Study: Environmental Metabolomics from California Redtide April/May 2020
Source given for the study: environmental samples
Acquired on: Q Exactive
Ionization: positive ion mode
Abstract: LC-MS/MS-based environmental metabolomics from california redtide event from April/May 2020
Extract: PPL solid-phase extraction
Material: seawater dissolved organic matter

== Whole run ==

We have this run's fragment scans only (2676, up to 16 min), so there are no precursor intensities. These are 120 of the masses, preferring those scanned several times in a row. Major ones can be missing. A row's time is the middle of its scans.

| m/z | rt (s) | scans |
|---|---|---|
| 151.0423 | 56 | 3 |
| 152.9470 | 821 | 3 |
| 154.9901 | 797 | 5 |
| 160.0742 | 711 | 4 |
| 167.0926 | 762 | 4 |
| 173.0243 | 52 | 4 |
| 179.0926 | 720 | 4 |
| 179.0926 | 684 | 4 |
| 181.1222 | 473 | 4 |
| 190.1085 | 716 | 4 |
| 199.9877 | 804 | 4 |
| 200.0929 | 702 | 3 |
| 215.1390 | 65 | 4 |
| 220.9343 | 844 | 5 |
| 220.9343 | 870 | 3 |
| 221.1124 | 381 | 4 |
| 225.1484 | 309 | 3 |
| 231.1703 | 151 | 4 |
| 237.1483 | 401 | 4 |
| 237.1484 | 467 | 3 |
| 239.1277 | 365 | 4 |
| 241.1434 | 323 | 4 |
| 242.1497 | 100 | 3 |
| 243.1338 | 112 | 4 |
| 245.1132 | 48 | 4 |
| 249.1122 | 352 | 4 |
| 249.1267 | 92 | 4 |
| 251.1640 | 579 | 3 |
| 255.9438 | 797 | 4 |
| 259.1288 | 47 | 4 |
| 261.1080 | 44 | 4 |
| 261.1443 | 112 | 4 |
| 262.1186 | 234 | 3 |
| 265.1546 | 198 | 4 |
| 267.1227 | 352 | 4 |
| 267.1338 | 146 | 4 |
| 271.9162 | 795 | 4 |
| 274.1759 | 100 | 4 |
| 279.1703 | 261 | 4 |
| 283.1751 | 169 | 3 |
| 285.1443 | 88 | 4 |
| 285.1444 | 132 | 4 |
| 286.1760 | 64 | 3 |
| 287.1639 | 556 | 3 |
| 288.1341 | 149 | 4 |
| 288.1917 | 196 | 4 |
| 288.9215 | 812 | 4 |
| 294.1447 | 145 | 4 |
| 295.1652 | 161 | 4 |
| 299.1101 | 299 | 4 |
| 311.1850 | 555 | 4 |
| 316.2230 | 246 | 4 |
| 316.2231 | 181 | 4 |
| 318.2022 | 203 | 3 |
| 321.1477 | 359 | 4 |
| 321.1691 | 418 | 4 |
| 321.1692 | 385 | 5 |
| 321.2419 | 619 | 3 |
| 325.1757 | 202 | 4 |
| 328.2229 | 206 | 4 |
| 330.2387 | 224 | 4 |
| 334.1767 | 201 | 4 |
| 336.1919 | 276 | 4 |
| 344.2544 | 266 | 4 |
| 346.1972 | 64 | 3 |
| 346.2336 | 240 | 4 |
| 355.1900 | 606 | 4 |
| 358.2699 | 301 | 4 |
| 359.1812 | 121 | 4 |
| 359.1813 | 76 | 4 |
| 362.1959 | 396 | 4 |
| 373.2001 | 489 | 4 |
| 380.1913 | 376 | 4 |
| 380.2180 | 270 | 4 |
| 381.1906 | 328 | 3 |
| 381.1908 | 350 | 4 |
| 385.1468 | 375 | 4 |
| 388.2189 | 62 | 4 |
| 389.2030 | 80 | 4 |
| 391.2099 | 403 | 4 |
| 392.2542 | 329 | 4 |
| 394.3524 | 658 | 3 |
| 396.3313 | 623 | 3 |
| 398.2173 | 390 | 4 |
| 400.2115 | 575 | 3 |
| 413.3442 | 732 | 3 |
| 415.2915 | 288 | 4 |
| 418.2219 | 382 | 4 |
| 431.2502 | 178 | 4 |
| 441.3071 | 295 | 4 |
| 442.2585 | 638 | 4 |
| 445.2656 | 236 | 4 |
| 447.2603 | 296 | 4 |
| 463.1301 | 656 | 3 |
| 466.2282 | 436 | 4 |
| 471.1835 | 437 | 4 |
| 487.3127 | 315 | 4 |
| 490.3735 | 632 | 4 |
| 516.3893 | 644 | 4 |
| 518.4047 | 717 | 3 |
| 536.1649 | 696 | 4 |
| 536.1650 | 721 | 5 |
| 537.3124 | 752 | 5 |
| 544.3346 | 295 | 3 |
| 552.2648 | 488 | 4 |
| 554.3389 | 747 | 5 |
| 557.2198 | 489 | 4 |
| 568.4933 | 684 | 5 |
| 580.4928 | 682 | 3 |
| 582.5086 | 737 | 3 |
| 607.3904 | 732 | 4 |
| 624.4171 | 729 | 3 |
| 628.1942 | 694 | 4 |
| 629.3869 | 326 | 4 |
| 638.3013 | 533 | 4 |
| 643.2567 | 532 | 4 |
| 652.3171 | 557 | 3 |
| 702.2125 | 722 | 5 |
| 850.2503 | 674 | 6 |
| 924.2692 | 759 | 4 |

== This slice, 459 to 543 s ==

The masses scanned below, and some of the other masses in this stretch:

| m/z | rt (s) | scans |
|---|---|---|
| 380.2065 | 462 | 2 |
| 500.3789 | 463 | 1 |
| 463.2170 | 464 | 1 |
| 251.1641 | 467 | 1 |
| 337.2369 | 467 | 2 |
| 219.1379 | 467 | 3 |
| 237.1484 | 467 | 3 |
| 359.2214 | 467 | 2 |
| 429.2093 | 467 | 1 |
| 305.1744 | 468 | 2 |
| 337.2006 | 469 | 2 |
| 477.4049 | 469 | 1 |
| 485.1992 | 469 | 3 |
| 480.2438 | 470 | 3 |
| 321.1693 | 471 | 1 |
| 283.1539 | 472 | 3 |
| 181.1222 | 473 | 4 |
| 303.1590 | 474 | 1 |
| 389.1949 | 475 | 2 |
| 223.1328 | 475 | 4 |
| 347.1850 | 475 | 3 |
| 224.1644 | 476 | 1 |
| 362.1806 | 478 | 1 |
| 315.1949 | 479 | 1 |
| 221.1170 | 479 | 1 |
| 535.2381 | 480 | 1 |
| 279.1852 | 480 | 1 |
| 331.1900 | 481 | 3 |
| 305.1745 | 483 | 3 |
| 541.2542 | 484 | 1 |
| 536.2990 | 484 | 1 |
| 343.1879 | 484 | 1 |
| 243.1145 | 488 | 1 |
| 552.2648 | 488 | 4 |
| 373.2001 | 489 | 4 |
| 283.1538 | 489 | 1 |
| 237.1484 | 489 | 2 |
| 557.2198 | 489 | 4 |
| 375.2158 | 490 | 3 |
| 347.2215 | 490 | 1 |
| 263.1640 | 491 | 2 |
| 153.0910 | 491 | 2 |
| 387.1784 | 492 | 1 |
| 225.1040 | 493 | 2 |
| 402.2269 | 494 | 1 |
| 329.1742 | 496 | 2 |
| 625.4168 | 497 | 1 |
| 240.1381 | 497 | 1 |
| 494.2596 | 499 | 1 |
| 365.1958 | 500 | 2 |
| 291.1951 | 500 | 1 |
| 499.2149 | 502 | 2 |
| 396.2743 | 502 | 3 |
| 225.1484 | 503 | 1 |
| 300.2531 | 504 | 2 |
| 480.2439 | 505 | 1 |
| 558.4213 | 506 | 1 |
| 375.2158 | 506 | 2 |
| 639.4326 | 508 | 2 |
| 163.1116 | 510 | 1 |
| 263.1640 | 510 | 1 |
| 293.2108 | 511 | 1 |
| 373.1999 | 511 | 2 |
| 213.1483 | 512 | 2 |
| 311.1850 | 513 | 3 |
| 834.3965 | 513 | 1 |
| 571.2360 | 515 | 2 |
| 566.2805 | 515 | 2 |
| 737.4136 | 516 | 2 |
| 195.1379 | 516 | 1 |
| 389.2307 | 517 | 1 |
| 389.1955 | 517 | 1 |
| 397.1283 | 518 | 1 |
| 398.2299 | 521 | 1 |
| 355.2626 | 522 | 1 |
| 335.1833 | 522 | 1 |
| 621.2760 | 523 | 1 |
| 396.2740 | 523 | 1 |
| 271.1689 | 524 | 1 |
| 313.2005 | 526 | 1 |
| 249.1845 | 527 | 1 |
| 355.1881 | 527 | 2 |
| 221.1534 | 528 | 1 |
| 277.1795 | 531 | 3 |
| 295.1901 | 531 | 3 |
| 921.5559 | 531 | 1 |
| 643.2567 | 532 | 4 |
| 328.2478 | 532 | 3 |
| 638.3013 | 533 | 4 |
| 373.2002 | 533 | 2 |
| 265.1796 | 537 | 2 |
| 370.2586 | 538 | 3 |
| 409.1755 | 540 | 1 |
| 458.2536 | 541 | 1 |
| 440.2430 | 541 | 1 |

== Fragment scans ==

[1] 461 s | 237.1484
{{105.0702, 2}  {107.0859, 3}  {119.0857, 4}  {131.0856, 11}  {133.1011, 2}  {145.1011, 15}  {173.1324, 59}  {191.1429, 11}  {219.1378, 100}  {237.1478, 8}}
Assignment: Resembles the [M+H]+ spectrum of Haageanolide (C=C1C(=O)OC2C=C(C)CCC=C(C)C(O)CC12, m/z 249.1485); the precursor differs by -C. Formula C14H20O3, [M+H]+. The scaffold is a hypothesis.
Fragment ions:
  m/z 105.0702 C8H9+
  m/z 107.0859 C8H11+
  m/z 119.0857 C9H11+
  m/z 131.0856 C10H11+
  m/z 133.1011 C10H13+
  m/z 145.1011 C11H13+
  m/z 173.1324 C13H17+
  m/z 191.1429 C13H19O+
  m/z 219.1378 C14H19O2+
  m/z 237.1478 precursor

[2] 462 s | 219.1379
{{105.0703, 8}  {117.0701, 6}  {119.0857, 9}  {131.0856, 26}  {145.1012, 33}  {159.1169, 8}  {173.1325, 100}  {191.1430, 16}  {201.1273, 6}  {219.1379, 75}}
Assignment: Comes out with scan 1, and together they fit one molecule, C14H20O3, as [M+H]+ there and [M+H-H2O]+ here. The ion is then C14H19O2+.
Fragment ions:
  m/z 105.0703 C8H9+
  m/z 117.0701 C9H9+
  m/z 119.0857 C9H11+
  m/z 131.0856 C10H11+
  m/z 145.1012 C11H13+
  m/z 159.1169 C12H15+
  m/z 173.1325 C13H17+
  m/z 191.1430 C13H19O+
  m/z 201.1273 C14H17O+
  m/z 219.1379 precursor

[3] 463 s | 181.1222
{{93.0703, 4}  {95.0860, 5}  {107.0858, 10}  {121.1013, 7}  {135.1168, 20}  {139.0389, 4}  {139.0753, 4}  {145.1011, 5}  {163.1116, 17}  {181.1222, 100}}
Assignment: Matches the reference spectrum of Dihydroactinidiolide. Formula C11H16O2, ion [M+H]+, structure CC1(C)CCCC2(C)OC(=O)C=C12.
Fragment ions:
  m/z 93.0703 C7H9+
  m/z 95.0860 C7H11+
  m/z 107.0858 C8H11+
  m/z 121.1013 C9H13+
  m/z 135.1168 C10H15+
  m/z 139.0753 C8H11O2+
  m/z 145.1011 C11H13+
  m/z 163.1116 C11H15O+
  m/z 181.1222 precursor

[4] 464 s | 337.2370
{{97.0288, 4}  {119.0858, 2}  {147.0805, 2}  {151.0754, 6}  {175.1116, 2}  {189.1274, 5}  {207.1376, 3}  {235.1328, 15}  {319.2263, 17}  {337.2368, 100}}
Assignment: Composition C20H33O4+; not identified further.
Fragment ions:
  m/z 97.0288 C5H5O2+
  m/z 119.0858 C9H11+
  m/z 147.0805 C10H11O+
  m/z 151.0754 C9H11O2+
  m/z 175.1116 C12H15O+
  m/z 189.1274 C13H17O+
  m/z 207.1376 C13H19O2+
  m/z 235.1328 C14H19O3+
  m/z 319.2263 C20H31O3+
  m/z 337.2368 precursor

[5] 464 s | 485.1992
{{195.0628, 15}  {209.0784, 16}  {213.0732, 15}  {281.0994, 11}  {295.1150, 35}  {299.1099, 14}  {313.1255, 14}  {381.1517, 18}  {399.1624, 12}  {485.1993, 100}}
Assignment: Ion C21H34NaO11+, likely [M+Na]+ of C21H34O11; structure open. Likely class: Carboxylic acids and derivatives.
Candidates for C21H34O11 [M+Na]+, with the chance of each:
  COC(=O)CC(C)OC(=O)CC(C)OC(=O)CC(C)OC(=O)CC(C)OC(=O)CC(C)O (in silico), p=20%
  none of these, p=80%
Fragment ions:
  m/z 195.0628 C8H12NaO4+
  m/z 209.0784 C9H14NaO4+
  m/z 213.0732 C8H14NaO5+
  m/z 281.0994 C12H18NaO6+
  m/z 295.1150 C13H20NaO6+
  m/z 299.1099 C12H20NaO7+
  m/z 313.1255 C13H22NaO7+
  m/z 381.1517 C17H26NaO8+
  m/z 399.1624 C17H28NaO9+
  m/z 485.1993 precursor

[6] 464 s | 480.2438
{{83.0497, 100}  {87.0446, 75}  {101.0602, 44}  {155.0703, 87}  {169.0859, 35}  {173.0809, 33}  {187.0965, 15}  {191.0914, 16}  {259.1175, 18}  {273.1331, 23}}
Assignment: Elutes with scan 5, and the two masses fit one molecule, C21H34O11, as [M+Na]+ there and [M+NH4]+ here. That would make the ion C21H38NO11+.
Fragment ions:
  m/z 83.0497 C5H7O+
  m/z 87.0446 C4H7O2+
  m/z 101.0602 C5H9O2+
  m/z 155.0703 C8H11O3+
  m/z 169.0859 C9H13O3+
  m/z 173.0809 C8H13O4+
  m/z 187.0965 C9H15O4+
  m/z 191.0914 C8H15O5+
  m/z 259.1175 C12H19O6+
  m/z 273.1331 C13H21O6+

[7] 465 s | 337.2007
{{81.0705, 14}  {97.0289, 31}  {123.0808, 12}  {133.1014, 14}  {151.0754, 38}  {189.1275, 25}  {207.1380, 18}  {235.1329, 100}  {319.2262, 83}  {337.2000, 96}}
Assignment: Composition C19H29O5+; not identified further.
Fragment ions:
  m/z 81.0705 C6H9+
  m/z 97.0289 C5H5O2+
  m/z 123.0808 C8H11O+
  m/z 133.1014 C10H13+
  m/z 151.0754 C9H11O2+
  m/z 189.1275 C13H17O+
  m/z 207.1380 C13H19O2+
  m/z 235.1329 C14H19O3+
  m/z 337.2000 precursor

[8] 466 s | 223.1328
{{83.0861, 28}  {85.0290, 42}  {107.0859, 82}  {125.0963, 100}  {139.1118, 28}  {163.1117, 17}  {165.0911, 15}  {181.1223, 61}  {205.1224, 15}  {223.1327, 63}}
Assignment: Composition C13H19O3+; not identified further.
Fragment ions:
  m/z 83.0861 C6H11+
  m/z 85.0290 C4H5O2+
  m/z 107.0859 C8H11+
  m/z 125.0963 C8H13O+
  m/z 139.1118 C9H15O+
  m/z 163.1117 C11H15O+
  m/z 165.0911 C10H13O2+
  m/z 181.1223 C11H17O2+
  m/z 205.1224 C13H17O2+
  m/z 223.1327 precursor

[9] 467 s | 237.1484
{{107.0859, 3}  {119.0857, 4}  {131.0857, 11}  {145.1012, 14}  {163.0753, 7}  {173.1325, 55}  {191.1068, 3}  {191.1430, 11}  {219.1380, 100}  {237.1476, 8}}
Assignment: Ion C14H21O3+, likely [M+H]+ of C14H20O3; structure open.
Fragment ions:
  m/z 119.0857 C9H11+
  m/z 131.0857 C10H11+
  m/z 145.1012 C11H13+
  m/z 163.0753 C10H11O2+
  m/z 173.1325 C13H17+
  m/z 191.1430 C13H19O+
  m/z 219.1380 C14H19O2+
  m/z 237.1476 precursor

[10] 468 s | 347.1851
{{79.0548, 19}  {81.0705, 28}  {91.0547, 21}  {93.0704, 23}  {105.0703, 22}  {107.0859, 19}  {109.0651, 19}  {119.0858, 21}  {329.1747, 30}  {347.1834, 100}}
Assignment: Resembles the [M+H]+ spectrum of 5-[2-(furan-3-yl)ethyl]-8a-(hydroxymethyl)-5,6-dimethyl-3,4,4a,6,7,8-hexahydronaphthalene-1-carboxylic acid (CC1CCC2(CO)C(C(=O)O)=CCCC2C1(C)CCc1ccoc1, m/z 333.2060); the precursor differs by +O -H2. Likely C20H26O5, observed as [M+H]+. Treat the relationship as a lead only.
Fragment ions:
  m/z 79.0548 C6H7+
  m/z 81.0705 C6H9+
  m/z 91.0547 C7H7+
  m/z 93.0704 C7H9+
  m/z 105.0703 C8H9+
  m/z 107.0859 C8H11+
  m/z 109.0651 C7H9O+
  m/z 119.0858 C9H11+
  m/z 329.1747 C20H25O4+
  m/z 347.1834 precursor

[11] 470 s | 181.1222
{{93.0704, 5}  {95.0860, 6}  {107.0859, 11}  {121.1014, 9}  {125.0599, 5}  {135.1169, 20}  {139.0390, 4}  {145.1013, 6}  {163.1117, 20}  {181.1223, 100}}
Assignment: Level 2: Dihydroactinidiolide | C11H16O2 | [M+H]+ | CC1(C)CCCC2(C)OC(=O)C=C12.
Fragment ions:
  m/z 93.0704 C7H9+
  m/z 95.0860 C7H11+
  m/z 107.0859 C8H11+
  m/z 121.1014 C9H13+
  m/z 125.0599 C7H9O2+
  m/z 135.1169 C10H15+
  m/z 145.1013 C11H13+
  m/z 163.1117 C11H15O+
  m/z 181.1223 precursor

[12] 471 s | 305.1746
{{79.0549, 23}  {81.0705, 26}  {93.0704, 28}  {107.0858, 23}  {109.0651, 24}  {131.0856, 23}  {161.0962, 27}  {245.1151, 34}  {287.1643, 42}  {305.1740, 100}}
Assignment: Composition C18H25O4+; not identified further.
Fragment ions:
  m/z 79.0549 C6H7+
  m/z 81.0705 C6H9+
  m/z 93.0704 C7H9+
  m/z 107.0858 C8H11+
  m/z 109.0651 C7H9O+
  m/z 131.0856 C10H11+
  m/z 161.0962 C11H13O+
  m/z 287.1643 C18H23O3+
  m/z 305.1740 precursor

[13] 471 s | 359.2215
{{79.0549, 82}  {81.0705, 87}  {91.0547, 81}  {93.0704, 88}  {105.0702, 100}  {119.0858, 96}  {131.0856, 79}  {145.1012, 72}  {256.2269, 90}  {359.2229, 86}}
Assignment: Ion C22H31O4+, likely [M+H]+ of C22H30O4; structure open.
Candidates for C22H30O4 [M+H]+, with the chance of each:
  Canrenoic acid, CC12CCC(=O)C=C1C=CC1C2CCC2(C)C1CCC2(O)CCC(=O)O, p=24%
  13-epi-13-J4-NeuroP, CCC1C(=O)C=CC1C=CC(O)CC=CCC=CCC=CCCC(=O)O, p=4%
  none of these, p=72%
Fragment ions:
  m/z 79.0549 C6H7+
  m/z 81.0705 C6H9+
  m/z 91.0547 C7H7+
  m/z 93.0704 C7H9+
  m/z 105.0702 C8H9+
  m/z 119.0858 C9H11+
  m/z 131.0856 C10H11+
  m/z 145.1012 C11H13+
  m/z 359.2229 precursor

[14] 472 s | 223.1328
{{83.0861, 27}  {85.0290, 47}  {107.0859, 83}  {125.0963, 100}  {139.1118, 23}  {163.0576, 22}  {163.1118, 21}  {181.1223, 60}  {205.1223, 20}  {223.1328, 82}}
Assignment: Composition C13H19O3+; not identified further.
Fragment ions:
  m/z 83.0861 C6H11+
  m/z 85.0290 C4H5O2+
  m/z 107.0859 C8H11+
  m/z 125.0963 C8H13O+
  m/z 139.1118 C9H15O+
  m/z 163.1118 C11H15O+
  m/z 181.1223 C11H17O2+
  m/z 205.1223 C13H17O2+
  m/z 223.1328 precursor

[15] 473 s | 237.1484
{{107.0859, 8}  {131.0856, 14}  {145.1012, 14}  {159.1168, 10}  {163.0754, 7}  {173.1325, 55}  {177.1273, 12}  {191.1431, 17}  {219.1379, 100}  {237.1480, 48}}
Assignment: Ion C14H21O3+, likely [M+H]+ of C14H20O3; structure open.
Fragment ions:
  m/z 107.0859 C8H11+
  m/z 131.0856 C10H11+
  m/z 145.1012 C11H13+
  m/z 159.1168 C12H15+
  m/z 163.0754 C10H11O2+
  m/z 173.1325 C13H17+
  m/z 177.1273 C12H17O+
  m/z 191.1431 C13H19O+
  m/z 219.1379 C14H19O2+
  m/z 237.1480 precursor

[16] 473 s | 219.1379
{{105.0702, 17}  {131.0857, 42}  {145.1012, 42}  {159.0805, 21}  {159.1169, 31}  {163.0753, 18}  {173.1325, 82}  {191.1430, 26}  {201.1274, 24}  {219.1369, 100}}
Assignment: This mass peaks at the same time as that of scan 1, and together they fit one molecule, C14H20O3, as [M+H]+ there and [M+H-H2O]+ here. The ion is then C14H19O2+.
Fragment ions:
  m/z 105.0702 C8H9+
  m/z 131.0857 C10H11+
  m/z 145.1012 C11H13+
  m/z 159.0805 C11H11O+
  m/z 159.1169 C12H15+
  m/z 163.0753 C10H11O2+
  m/z 173.1325 C13H17+
  m/z 191.1430 C13H19O+
  m/z 201.1274 C14H17O+
  m/z 219.1369 precursor

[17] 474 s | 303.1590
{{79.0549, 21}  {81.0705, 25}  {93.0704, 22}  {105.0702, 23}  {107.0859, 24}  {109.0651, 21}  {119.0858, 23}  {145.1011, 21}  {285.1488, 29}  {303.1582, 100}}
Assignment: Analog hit: 5-[2-(furan-3-yl)ethyl]-8a-(hydroxymethyl)-5,6-dimethyl-3,4,4a,6,7,8-hexahydronaphthalene-1-carboxylic acid | CC1CCC2(CO)C(C(=O)O)=CCCC2C1(C)CCc1ccoc1 | [M+H]+ | delta -30.0470 | -C2H6. Formula C18H22O4, [M+H]+. The formula is firmer than the structure.
Fragment ions:
  m/z 79.0549 C6H7+
  m/z 81.0705 C6H9+
  m/z 93.0704 C7H9+
  m/z 105.0702 C8H9+
  m/z 107.0859 C8H11+
  m/z 119.0858 C9H11+
  m/z 145.1011 C11H13+
  m/z 285.1488 C18H21O3+
  m/z 303.1582 precursor

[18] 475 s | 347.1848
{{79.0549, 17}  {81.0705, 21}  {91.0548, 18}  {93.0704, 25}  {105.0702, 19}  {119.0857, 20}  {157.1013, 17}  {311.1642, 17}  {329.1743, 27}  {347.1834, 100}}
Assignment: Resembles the [M+H]+ spectrum of 4-Androsten-11beta-ol-3,17-dione (CC12CC(O)C3C(CCC4=CC(=O)CCC43C)C1CCC2=O, m/z 303.1955); the precursor differs by +CO2. That gives C20H26O5 ([M+H]+). Treat the relationship as a lead only.
Fragment ions:
  m/z 79.0549 C6H7+
  m/z 81.0705 C6H9+
  m/z 91.0548 C7H7+
  m/z 93.0704 C7H9+
  m/z 105.0702 C8H9+
  m/z 119.0857 C9H11+
  m/z 157.1013 C12H13+
  m/z 347.1834 precursor

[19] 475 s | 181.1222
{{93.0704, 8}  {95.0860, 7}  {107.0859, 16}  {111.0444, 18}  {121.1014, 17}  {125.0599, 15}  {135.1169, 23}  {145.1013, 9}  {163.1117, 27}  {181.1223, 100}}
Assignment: Tentative: Dihydroactinidiolide (C11H16O2, [M+H]+), CC1(C)CCCC2(C)OC(=O)C=C12, or a close isomer. Compound class: Organoheterocyclic compounds > Benzofurans.
Fragment ions:
  m/z 93.0704 C7H9+
  m/z 95.0860 C7H11+
  m/z 107.0859 C8H11+
  m/z 111.0444 C6H7O2+
  m/z 121.1014 C9H13+
  m/z 125.0599 C7H9O2+
  m/z 135.1169 C10H15+
  m/z 145.1013 C11H13+
  m/z 163.1117 C11H15O+
  m/z 181.1223 precursor

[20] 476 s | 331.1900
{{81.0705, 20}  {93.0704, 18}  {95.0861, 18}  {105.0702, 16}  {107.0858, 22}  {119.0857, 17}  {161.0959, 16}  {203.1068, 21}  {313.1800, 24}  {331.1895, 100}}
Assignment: Composition C20H27O4+; not identified further.
Fragment ions:
  m/z 81.0705 C6H9+
  m/z 93.0704 C7H9+
  m/z 95.0861 C7H11+
  m/z 105.0702 C8H9+
  m/z 107.0858 C8H11+
  m/z 119.0857 C9H11+
  m/z 161.0959 C11H13O+
  m/z 203.1068 C13H15O2+
  m/z 313.1800 C20H25O3+
  m/z 331.1895 precursor

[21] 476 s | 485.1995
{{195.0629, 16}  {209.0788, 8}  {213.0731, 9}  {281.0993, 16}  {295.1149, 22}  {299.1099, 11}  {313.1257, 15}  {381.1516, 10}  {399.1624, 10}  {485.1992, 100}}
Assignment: Ion C21H34NaO11+, likely [M+Na]+ of C21H34O11; structure open. Likely class: Carboxylic acids and derivatives.
Candidates for C21H34O11 [M+Na]+, with the chance of each:
  COC(=O)CC(C)OC(=O)CC(C)OC(=O)CC(C)OC(=O)CC(C)OC(=O)CC(C)O (in silico), p=13%
  none of these, p=87%
Fragment ions:
  m/z 195.0629 C8H12NaO4+
  m/z 209.0788 C9H14NaO4+
  m/z 213.0731 C8H14NaO5+
  m/z 281.0993 C12H18NaO6+
  m/z 295.1149 C13H20NaO6+
  m/z 299.1099 C12H20NaO7+
  m/z 313.1257 C13H22NaO7+
  m/z 381.1516 C17H26NaO8+
  m/z 399.1624 C17H28NaO9+
  m/z 485.1992 precursor

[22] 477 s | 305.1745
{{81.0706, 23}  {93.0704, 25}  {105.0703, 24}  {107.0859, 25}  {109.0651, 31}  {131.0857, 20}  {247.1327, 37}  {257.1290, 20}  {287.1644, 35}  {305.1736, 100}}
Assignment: Composition C18H25O4+; not identified further.
Fragment ions:
  m/z 81.0706 C6H9+
  m/z 93.0704 C7H9+
  m/z 105.0703 C8H9+
  m/z 107.0859 C8H11+
  m/z 109.0651 C7H9O+
  m/z 131.0857 C10H11+
  m/z 247.1327 C15H19O3+
  m/z 287.1644 C18H23O3+
  m/z 305.1736 precursor

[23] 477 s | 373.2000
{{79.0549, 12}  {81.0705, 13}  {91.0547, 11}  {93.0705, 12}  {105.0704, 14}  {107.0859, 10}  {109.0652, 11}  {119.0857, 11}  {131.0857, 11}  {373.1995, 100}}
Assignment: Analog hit: Canrenoic acid | CC12CCC(=O)C=C1C=CC1C2CCC2(C)C1CCC2(O)CCC(=O)O | [M+H]+ | delta +13.9793 | +O -H2. That gives C22H28O5 ([M+H]+). Treat the relationship as a lead only.
Fragment ions:
  m/z 79.0549 C6H7+
  m/z 81.0705 C6H9+
  m/z 91.0547 C7H7+
  m/z 93.0705 C7H9+
  m/z 105.0704 C8H9+
  m/z 107.0859 C8H11+
  m/z 109.0652 C7H9O+
  m/z 119.0857 C9H11+
  m/z 131.0857 C10H11+
  m/z 373.1995 precursor

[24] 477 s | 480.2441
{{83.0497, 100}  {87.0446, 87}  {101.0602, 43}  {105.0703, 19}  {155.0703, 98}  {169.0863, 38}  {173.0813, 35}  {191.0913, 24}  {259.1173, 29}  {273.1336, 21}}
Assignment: This mass peaks at the same time as that of scan 5, and the two masses fit one molecule, C21H34O11, as [M+Na]+ there and [M+NH4]+ here. That would make the ion C21H38NO11+.
Fragment ions:
  m/z 83.0497 C5H7O+
  m/z 87.0446 C4H7O2+
  m/z 101.0602 C5H9O2+
  m/z 105.0703 C8H9+
  m/z 155.0703 C8H11O3+
  m/z 169.0863 C9H13O3+
  m/z 173.0813 C8H13O4+
  m/z 191.0913 C8H15O5+
  m/z 259.1173 C12H19O6+
  m/z 273.1336 C13H21O6+

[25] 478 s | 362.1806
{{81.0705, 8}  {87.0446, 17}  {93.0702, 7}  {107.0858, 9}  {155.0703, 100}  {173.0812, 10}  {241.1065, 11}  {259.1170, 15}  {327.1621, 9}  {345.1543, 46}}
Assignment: [M+NH4]+ of C16H24O8; best candidate, uncertain: CC1CC(=O)OC(C)CC(=O)OC(C)CC(=O)OC(C)CC(=O)O1.
Candidates for C16H24O8 [M+NH4]+, with the chance of each:
  CC1CC(=O)OC(C)CC(=O)OC(C)CC(=O)OC(C)CC(=O)O1, p=50%
  none of these, p=50%
Fragment ions:
  m/z 81.0705 C6H9+
  m/z 87.0446 C4H7O2+
  m/z 93.0702 C7H9+
  m/z 107.0858 C8H11+
  m/z 155.0703 C8H11O3+
  m/z 173.0812 C8H13O4+
  m/z 241.1065 C12H17O5+
  m/z 345.1543 C16H25O8+

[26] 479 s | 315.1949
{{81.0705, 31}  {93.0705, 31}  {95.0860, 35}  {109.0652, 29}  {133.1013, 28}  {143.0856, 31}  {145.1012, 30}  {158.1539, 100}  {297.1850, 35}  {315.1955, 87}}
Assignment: Composition C20H27O3+; not identified further.
Fragment ions:
  m/z 81.0705 C6H9+
  m/z 93.0705 C7H9+
  m/z 95.0860 C7H11+
  m/z 109.0652 C7H9O+
  m/z 133.1013 C10H13+
  m/z 143.0856 C11H11+
  m/z 145.1012 C11H13+
  m/z 297.1850 C20H25O2+
  m/z 315.1955 precursor

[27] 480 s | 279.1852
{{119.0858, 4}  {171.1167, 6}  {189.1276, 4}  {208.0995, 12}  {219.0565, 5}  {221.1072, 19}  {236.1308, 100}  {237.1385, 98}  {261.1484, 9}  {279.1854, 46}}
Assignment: Ion C19H23N2+, likely [M+H]+ of C19H22N2; structure open.
Candidates for C19H22N2 [M+H]+, with the chance of each:
  CCN(c1ccc(-c2cc3ccccc3[nH]2)cc1)C(C)C (in silico), p=10%
  none of these, p=90%
Fragment ions:
  m/z 119.0858 C9H11+
  m/z 171.1167 C13H15+
  m/z 208.0995 C14H12N2+•
  m/z 221.1072 C15H13N2+
  m/z 236.1308 C16H16N2+•
  m/z 237.1385 C16H17N2+
  m/z 279.1854 precursor

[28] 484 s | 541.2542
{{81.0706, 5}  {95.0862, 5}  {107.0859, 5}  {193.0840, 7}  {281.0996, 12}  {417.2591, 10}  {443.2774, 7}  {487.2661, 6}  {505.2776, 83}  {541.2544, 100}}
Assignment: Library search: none. No confident formula. Precursor loses HCl to 505.2776. By mass alone: 107.0859 C8H11+, 95.0862 C7H11+, 81.0706 C6H9+.

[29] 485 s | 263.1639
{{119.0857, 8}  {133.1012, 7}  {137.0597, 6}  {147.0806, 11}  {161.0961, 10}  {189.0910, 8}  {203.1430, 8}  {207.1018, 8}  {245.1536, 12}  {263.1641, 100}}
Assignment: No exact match. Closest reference: parthenolide, C=C1C(=O)OC2C1CCC(C)=CCCC1(C)OC21 ([M+H]+ 249.1485), shifted by +14.0157 (+CH2). Ion C16H23O3+, neutral C16H22O3. The link is tentative.
Fragment ions:
  m/z 119.0857 C9H11+
  m/z 133.1012 C10H13+
  m/z 137.0597 C8H9O2+
  m/z 147.0806 C10H11O+
  m/z 161.0961 C11H13O+
  m/z 189.0910 C12H13O2+
  m/z 203.1430 C14H19O+
  m/z 245.1536 C16H21O2+
  m/z 263.1641 precursor

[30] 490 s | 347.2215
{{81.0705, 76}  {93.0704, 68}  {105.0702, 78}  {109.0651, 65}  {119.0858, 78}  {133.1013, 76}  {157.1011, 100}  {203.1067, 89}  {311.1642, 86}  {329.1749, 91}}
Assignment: Composition C21H31O4+; not identified further.
Fragment ions:
  m/z 81.0705 C6H9+
  m/z 93.0704 C7H9+
  m/z 105.0702 C8H9+
  m/z 109.0651 C7H9O+
  m/z 119.0858 C9H11+
  m/z 133.1013 C10H13+
  m/z 157.1011 C12H13+
  m/z 203.1067 C13H15O2+

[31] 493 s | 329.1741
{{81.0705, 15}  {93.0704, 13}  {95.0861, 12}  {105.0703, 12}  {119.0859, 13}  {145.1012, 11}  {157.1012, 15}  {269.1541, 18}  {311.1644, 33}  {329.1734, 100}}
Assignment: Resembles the [M+H]+ spectrum of 5-[2-(furan-3-yl)ethyl]-8a-(hydroxymethyl)-5,6-dimethyl-3,4,4a,6,7,8-hexahydronaphthalene-1-carboxylic acid (CC1CCC2(CO)C(C(=O)O)=CCCC2C1(C)CCc1ccoc1, m/z 333.2060); the precursor differs by -H4. That gives C20H24O4 ([M+H]+). The scaffold is a hypothesis.
Fragment ions:
  m/z 81.0705 C6H9+
  m/z 93.0704 C7H9+
  m/z 95.0861 C7H11+
  m/z 105.0703 C8H9+
  m/z 119.0859 C9H11+
  m/z 145.1012 C11H13+
  m/z 157.1012 C12H13+
  m/z 311.1644 C20H23O3+
  m/z 329.1734 precursor

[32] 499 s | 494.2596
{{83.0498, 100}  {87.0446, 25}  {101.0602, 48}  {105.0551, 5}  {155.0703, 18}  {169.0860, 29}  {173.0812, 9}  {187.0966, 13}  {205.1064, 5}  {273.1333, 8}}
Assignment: Ion C22H40NO11+, likely [M+NH4]+ of C22H36O11; structure open. Likely class: Carboxylic acids and derivatives.
Fragment ions:
  m/z 83.0498 C5H7O+
  m/z 87.0446 C4H7O2+
  m/z 101.0602 C5H9O2+
  m/z 105.0551 C4H9O3+
  m/z 155.0703 C8H11O3+
  m/z 169.0860 C9H13O3+
  m/z 173.0812 C8H13O4+
  m/z 187.0966 C9H15O4+
  m/z 205.1064 C9H17O5+
  m/z 273.1333 C13H21O6+

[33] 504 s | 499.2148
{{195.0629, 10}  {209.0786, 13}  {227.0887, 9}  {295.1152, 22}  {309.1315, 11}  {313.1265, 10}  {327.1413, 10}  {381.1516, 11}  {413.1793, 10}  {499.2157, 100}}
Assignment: Comes out with scan 32, and the two masses fit one molecule, C22H36O11, as [M+NH4]+ there and [M+Na]+ here. That would make the ion C22H36NaO11+.
Fragment ions:
  m/z 195.0629 C8H12NaO4+
  m/z 209.0786 C9H14NaO4+
  m/z 227.0887 C9H16NaO5+
  m/z 295.1152 C13H20NaO6+
  m/z 309.1315 C14H22NaO6+
  m/z 313.1265 C13H22NaO7+
  m/z 327.1413 C14H24NaO7+
  m/z 381.1516 C17H26NaO8+
  m/z 413.1793 C18H30NaO9+
  m/z 499.2157 precursor

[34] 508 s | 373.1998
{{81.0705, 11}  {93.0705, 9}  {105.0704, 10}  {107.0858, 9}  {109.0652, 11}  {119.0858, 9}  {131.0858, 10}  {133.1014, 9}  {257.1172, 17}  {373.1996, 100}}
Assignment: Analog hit: Bufarenogin | CC12CCC(O)CC1CCC1C2C(=O)C(O)C2(C)C(c3ccc(=O)oc3)CCC12O | [M+H]+ | delta -44.0262 | -C2H4O. Ion C22H29O5+, neutral C22H28O5. The scaffold is a hypothesis.
Fragment ions:
  m/z 81.0705 C6H9+
  m/z 93.0705 C7H9+
  m/z 105.0704 C8H9+
  m/z 107.0858 C8H11+
  m/z 109.0652 C7H9O+
  m/z 119.0858 C9H11+
  m/z 131.0858 C10H11+
  m/z 133.1014 C10H13+
  m/z 373.1996 precursor

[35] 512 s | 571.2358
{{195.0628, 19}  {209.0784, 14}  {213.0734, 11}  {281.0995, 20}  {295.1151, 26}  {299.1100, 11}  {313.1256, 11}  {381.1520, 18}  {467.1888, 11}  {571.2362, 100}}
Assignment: Ion C25H40NaO13+, likely [M+Na]+ of C25H40O13; structure open. Likely class: Carboxylic acids and derivatives.
Candidates for C25H40O13 [M+Na]+, with the chance of each:
  COC(=O)CC(C)OC(=O)CC(C)OC(=O)CC(C)OC(=O)CC(C)OC(=O)CC(C)OC(=O)CC(C)O (in silico), p=8%
  CCC(O)C(=O)OC(CC)C(=O)OC(CC)C(=O)OC(CC)C(=O)OC(CC)C(=O)OC(CC)C(=O)OC, p=5%
  none of these, p=87%
Fragment ions:
  m/z 195.0628 C8H12NaO4+
  m/z 209.0784 C9H14NaO4+
  m/z 213.0734 C8H14NaO5+
  m/z 281.0995 C12H18NaO6+
  m/z 295.1151 C13H20NaO6+
  m/z 299.1100 C12H20NaO7+
  m/z 313.1256 C13H22NaO7+
  m/z 381.1520 C17H26NaO8+
  m/z 467.1888 C21H32NaO10+
  m/z 571.2362 precursor

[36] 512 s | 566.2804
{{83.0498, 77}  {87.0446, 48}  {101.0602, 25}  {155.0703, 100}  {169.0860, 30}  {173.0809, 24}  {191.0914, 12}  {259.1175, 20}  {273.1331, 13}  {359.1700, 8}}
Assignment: Appears at about the same time as scan 35, and together they fit one molecule, C25H40O13, as [M+Na]+ there and [M+NH4]+ here. The ion is then C25H44NO13+.
Fragment ions:
  m/z 83.0498 C5H7O+
  m/z 87.0446 C4H7O2+
  m/z 101.0602 C5H9O2+
  m/z 155.0703 C8H11O3+
  m/z 169.0860 C9H13O3+
  m/z 173.0809 C8H13O4+
  m/z 191.0914 C8H15O5+
  m/z 259.1175 C12H19O6+
  m/z 273.1331 C13H21O6+
  m/z 359.1700 C17H27O8+

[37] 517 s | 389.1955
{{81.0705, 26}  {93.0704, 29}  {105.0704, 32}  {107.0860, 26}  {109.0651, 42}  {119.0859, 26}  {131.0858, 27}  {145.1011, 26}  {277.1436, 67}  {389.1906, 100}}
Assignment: Tentative composition C22H29O6+.
Fragment ions:
  m/z 81.0705 C6H9+
  m/z 93.0704 C7H9+
  m/z 105.0704 C8H9+
  m/z 107.0860 C8H11+
  m/z 109.0651 C7H9O+
  m/z 119.0859 C9H11+
  m/z 131.0858 C10H11+
  m/z 145.1011 C11H13+
  m/z 277.1436 C16H21O4+

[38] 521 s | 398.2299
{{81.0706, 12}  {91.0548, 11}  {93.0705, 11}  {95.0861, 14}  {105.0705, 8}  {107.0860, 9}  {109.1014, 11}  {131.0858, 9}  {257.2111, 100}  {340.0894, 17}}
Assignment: [M+H]+ of LPE 12:0, C17H36NO7P (rule-based lipid annotation). Branching and the place of the chain on the backbone are not determined.
Fragment ions:
  m/z 81.0706 C6H9+
  m/z 91.0548 C7H7+
  m/z 93.0705 C7H9+
  m/z 95.0861 C7H11+
  m/z 105.0705 C8H9+
  m/z 107.0860 C8H11+
  m/z 109.1014 C8H13+
  m/z 131.0858 C10H11+
  m/z 257.2111 C15H29O3+

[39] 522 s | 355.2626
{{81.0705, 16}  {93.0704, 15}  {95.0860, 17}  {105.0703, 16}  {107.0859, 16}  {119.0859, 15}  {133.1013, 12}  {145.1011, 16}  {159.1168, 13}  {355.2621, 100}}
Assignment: Composition C24H35O2+; not identified further. Likely class: Steroids and steroid derivatives.
Fragment ions:
  m/z 81.0705 C6H9+
  m/z 93.0704 C7H9+
  m/z 95.0860 C7H11+
  m/z 105.0703 C8H9+
  m/z 107.0859 C8H11+
  m/z 119.0859 C9H11+
  m/z 133.1013 C10H13+
  m/z 145.1011 C11H13+
  m/z 159.1168 C12H15+
  m/z 355.2621 precursor

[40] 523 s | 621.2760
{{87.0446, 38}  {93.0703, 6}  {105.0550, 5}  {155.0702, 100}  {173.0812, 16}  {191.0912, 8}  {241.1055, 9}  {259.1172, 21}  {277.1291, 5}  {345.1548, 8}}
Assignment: [M+H]+ of C28H44O15; best candidate, uncertain: CC(O)CC(=O)OC(C)CC(=O)OC(C)CC(=O)OC(C)CC(=O)OC(C)CC(=O)OC(C)CC(=O)OC(C)CC(=O)O. Likely class: Carboxylic acids and derivatives.
Candidates for C28H44O15 [M+H]+, with the chance of each:
  CC(O)CC(=O)OC(C)CC(=O)OC(C)CC(=O)OC(C)CC(=O)OC(C)CC(=O)OC(C)CC(=O)OC(C)CC(=O)O, p=62%
  none of these, p=38%
Fragment ions:
  m/z 87.0446 C4H7O2+
  m/z 93.0703 C7H9+
  m/z 105.0550 C4H9O3+
  m/z 155.0702 C8H11O3+
  m/z 173.0812 C8H13O4+
  m/z 191.0912 C8H15O5+
  m/z 259.1172 C12H19O6+
  m/z 277.1291 C12H21O7+
  m/z 345.1548 C16H25O8+

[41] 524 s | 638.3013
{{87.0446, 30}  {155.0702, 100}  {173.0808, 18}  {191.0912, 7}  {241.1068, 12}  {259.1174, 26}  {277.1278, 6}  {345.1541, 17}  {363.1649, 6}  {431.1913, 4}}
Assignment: [M+NH4]+ of C28H44O15, probably CC(O)CC(=O)OC(C)CC(=O)OC(C)CC(=O)OC(C)CC(=O)OC(C)CC(=O)OC(C)CC(=O)OC(C)CC(=O)O. Likely class: Carboxylic acids and derivatives.
Candidates for C28H44O15 [M+NH4]+, with the chance of each:
  CC(O)CC(=O)OC(C)CC(=O)OC(C)CC(=O)OC(C)CC(=O)OC(C)CC(=O)OC(C)CC(=O)OC(C)CC(=O)O, p=75%
  none of these, p=25%
Fragment ions:
  m/z 87.0446 C4H7O2+
  m/z 155.0702 C8H11O3+
  m/z 173.0808 C8H13O4+
  m/z 191.0912 C8H15O5+
  m/z 241.1068 C12H17O5+
  m/z 259.1174 C12H19O6+
  m/z 277.1278 C12H21O7+
  m/z 345.1541 C16H25O8+
  m/z 363.1649 C16H27O9+
  m/z 431.1913 C20H31O10+

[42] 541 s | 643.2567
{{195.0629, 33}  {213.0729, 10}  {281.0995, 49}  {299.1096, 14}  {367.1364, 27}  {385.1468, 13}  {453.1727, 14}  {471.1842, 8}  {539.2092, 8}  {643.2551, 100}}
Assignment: This mass peaks at the same time as that of scan 41, and together they fit one molecule, C28H44O15, as [M+NH4]+ there and [M+Na]+ here. [M+Na]+ of C28H44O15, probably CC(O)CC(=O)OC(C)CC(=O)OC(C)CC(=O)OC(C)CC(=O)OC(C)CC(=O)OC(C)CC(=O)OC(C)CC(=O)O. Likely class: Carboxylic acids and derivatives.
Candidates for C28H44O15 [M+Na]+, with the chance of each:
  CC(O)CC(=O)OC(C)CC(=O)OC(C)CC(=O)OC(C)CC(=O)OC(C)CC(=O)OC(C)CC(=O)OC(C)CC(=O)O, p=77%
  none of these, p=23%
Fragment ions:
  m/z 195.0629 C8H12NaO4+
  m/z 213.0729 C8H14NaO5+
  m/z 281.0995 C12H18NaO6+
  m/z 299.1096 C12H20NaO7+
  m/z 367.1364 C16H24NaO8+
  m/z 385.1468 C16H26NaO9+
  m/z 453.1727 C20H30NaO10+
  m/z 471.1842 C20H32NaO11+
  m/z 539.2092 C24H36NaO12+
  m/z 643.2551 precursor

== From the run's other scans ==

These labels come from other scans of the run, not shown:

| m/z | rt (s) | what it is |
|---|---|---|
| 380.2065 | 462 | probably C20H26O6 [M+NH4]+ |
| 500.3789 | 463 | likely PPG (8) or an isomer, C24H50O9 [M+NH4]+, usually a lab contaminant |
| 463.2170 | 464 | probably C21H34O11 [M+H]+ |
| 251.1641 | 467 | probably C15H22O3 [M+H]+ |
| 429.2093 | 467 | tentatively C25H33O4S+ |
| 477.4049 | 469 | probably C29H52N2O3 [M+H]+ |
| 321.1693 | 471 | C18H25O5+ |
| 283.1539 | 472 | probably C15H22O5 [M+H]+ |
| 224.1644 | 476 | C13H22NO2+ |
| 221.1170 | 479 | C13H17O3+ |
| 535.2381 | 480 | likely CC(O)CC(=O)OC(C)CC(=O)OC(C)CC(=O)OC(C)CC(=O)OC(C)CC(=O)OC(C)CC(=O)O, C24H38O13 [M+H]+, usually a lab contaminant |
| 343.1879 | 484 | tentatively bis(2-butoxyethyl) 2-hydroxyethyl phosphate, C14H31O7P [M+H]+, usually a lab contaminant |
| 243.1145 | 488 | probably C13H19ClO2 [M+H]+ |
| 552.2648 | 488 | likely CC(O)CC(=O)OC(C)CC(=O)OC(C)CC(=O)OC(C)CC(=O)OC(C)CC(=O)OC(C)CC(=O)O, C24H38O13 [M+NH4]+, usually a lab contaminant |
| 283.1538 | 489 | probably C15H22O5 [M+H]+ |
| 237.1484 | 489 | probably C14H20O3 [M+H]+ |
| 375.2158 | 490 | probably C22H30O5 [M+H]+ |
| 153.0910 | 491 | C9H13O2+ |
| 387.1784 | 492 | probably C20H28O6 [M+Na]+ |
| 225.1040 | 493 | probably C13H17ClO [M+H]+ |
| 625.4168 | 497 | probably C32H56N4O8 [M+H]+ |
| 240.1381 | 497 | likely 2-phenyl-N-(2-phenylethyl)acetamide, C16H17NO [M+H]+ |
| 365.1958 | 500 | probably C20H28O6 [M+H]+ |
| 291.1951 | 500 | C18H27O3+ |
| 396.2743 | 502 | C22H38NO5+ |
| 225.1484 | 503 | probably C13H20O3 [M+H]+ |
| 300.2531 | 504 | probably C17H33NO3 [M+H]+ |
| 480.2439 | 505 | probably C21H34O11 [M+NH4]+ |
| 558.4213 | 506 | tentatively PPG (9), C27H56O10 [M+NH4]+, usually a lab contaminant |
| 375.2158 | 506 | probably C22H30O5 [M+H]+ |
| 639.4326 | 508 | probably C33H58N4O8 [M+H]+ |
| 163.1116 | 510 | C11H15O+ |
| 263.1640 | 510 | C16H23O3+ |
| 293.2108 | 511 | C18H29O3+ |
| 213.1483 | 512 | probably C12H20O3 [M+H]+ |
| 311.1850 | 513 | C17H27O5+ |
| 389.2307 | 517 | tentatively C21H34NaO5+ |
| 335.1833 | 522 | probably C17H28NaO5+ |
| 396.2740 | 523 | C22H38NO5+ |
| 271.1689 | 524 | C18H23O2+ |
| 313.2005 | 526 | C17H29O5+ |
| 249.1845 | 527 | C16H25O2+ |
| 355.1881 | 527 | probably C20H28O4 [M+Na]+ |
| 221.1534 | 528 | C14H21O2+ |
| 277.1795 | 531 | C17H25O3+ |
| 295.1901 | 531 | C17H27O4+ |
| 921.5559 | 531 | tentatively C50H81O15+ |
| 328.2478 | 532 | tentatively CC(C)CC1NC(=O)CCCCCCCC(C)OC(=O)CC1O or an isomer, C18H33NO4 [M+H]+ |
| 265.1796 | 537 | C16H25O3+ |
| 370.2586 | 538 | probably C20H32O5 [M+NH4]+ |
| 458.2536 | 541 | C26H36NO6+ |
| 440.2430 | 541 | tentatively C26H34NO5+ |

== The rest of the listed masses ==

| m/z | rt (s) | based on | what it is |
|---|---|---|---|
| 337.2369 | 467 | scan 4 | C20H33O4+ |
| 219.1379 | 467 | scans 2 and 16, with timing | probably [M+H-H2O]+ of the molecule that gives 237.1484 (C14H20O3) |
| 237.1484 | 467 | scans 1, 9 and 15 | probably C14H20O3 [M+H]+ |
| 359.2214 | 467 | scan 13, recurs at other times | probably C22H30O4 [M+H]+ (perhaps background, or a peak's tail) |
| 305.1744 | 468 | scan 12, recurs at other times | C18H25O4+ (perhaps background, or a peak's tail) |
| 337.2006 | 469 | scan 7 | C19H29O5+ |
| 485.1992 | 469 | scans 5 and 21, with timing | probably [M+Na]+ of the molecule that gives 480.2438 (C21H34O11) |
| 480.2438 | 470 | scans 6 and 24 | probably C21H34O11 [M+NH4]+ |
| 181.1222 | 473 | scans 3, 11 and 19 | putatively Dihydroactinidiolide, C11H16O2 [M+H]+ |
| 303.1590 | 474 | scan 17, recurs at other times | probably C18H22O4 [M+H]+ (perhaps background, or a peak's tail) |
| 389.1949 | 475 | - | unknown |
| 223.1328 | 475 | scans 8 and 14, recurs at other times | C13H19O3+ (perhaps background, or a peak's tail) |
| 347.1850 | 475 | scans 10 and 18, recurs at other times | probably C20H26O5 [M+H]+ (perhaps background, or a peak's tail) |
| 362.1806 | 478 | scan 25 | tentatively CC1CC(=O)OC(C)CC(=O)OC(C)CC(=O)OC(C)CC(=O)O1, C16H24O8 [M+NH4]+ |
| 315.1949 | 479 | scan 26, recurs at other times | C20H27O3+ (perhaps background, or a peak's tail) |
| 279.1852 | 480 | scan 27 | probably C19H22N2 [M+H]+ |
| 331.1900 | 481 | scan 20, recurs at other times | C20H27O4+ (perhaps background, or a peak's tail) |
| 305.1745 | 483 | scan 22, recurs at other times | C18H25O4+ (perhaps background, or a peak's tail) |
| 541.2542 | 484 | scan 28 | unknown |
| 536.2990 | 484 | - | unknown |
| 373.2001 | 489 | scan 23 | probably C22H28O5 [M+H]+ |
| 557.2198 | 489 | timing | probably [M+Na]+ of the molecule that gives 552.2648 (C24H38O13), usually a lab contaminant |
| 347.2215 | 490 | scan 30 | C21H31O4+ |
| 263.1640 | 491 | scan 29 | probably C16H22O3 [M+H]+ |
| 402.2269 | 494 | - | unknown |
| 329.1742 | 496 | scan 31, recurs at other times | probably C20H24O4 [M+H]+ (perhaps background, or a peak's tail) |
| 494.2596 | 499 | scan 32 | probably C22H36O11 [M+NH4]+ |
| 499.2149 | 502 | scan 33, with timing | probably [M+Na]+ of the molecule that gives 494.2596 (C22H36O11) |
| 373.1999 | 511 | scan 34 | probably C22H28O5 [M+H]+ |
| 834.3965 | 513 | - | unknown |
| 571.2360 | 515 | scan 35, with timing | probably [M+Na]+ of the molecule that gives 566.2805 (C25H40O13) |
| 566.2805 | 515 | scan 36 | probably C25H40O13 [M+NH4]+ |
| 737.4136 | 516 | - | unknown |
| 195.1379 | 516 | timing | probably [M+H-H2O]+ of the molecule that gives 213.1483 (C12H20O3) |
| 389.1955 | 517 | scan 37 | tentatively C22H29O6+ |
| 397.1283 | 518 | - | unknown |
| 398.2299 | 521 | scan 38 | LPE 12:0, C17H36NO7P [M+H]+ |
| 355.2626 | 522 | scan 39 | C24H35O2+ |
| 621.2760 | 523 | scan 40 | tentatively CC(O)CC(=O)OC(C)CC(=O)OC(C)CC(=O)OC(C)CC(=O)OC(C)CC(=O)OC(C)CC(=O)OC(C)CC(=O)O, C28H44O15 [M+H]+, usually a lab contaminant |
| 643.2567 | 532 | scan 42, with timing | probably [M+Na]+ of the molecule that gives 638.3013 (C28H44O15), usually a lab contaminant |
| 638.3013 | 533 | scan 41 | likely CC(O)CC(=O)OC(C)CC(=O)OC(C)CC(=O)OC(C)CC(=O)OC(C)CC(=O)OC(C)CC(=O)OC(C)CC(=O)O, C28H44O15 [M+NH4]+, usually a lab contaminant |
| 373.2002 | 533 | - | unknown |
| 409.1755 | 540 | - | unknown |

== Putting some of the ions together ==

- At 467 s, 2 masses probably come from one molecule, C14H20O3: 237.1484 [M+H]+ and 219.1379 [M+H-H2O]+.
- At 470 s, 2 masses probably come from one molecule, C21H34O11: 480.2438 [M+NH4]+ and 485.1992 [M+Na]+.
- At 488 s, 2 masses probably come from one molecule, likely CC(O)CC(=O)OC(C)CC(=O)OC(C)CC(=O)OC(C)CC(=O)OC(C)CC(=O)OC(C)CC(=O)O (C24H38O13), usually a lab contaminant: 552.2648 [M+NH4]+ and 557.2198 [M+Na]+.
- At 499 s, 2 masses probably come from one molecule, C22H36O11: 494.2596 [M+NH4]+ and 499.2149 [M+Na]+.
- At 512 s, 2 masses probably come from one molecule, C12H20O3: 213.1483 [M+H]+ and 195.1379 [M+H-H2O]+.
- At 515 s, 2 masses probably come from one molecule, C25H40O13: 566.2805 [M+NH4]+ and 571.2360 [M+Na]+.
- At 533 s, 2 masses probably come from one molecule, likely CC(O)CC(=O)OC(C)CC(=O)OC(C)CC(=O)OC(C)CC(=O)OC(C)CC(=O)OC(C)CC(=O)OC(C)CC(=O)O (C28H44O15), usually a lab contaminant: 638.3013 [M+NH4]+ and 643.2567 [M+Na]+.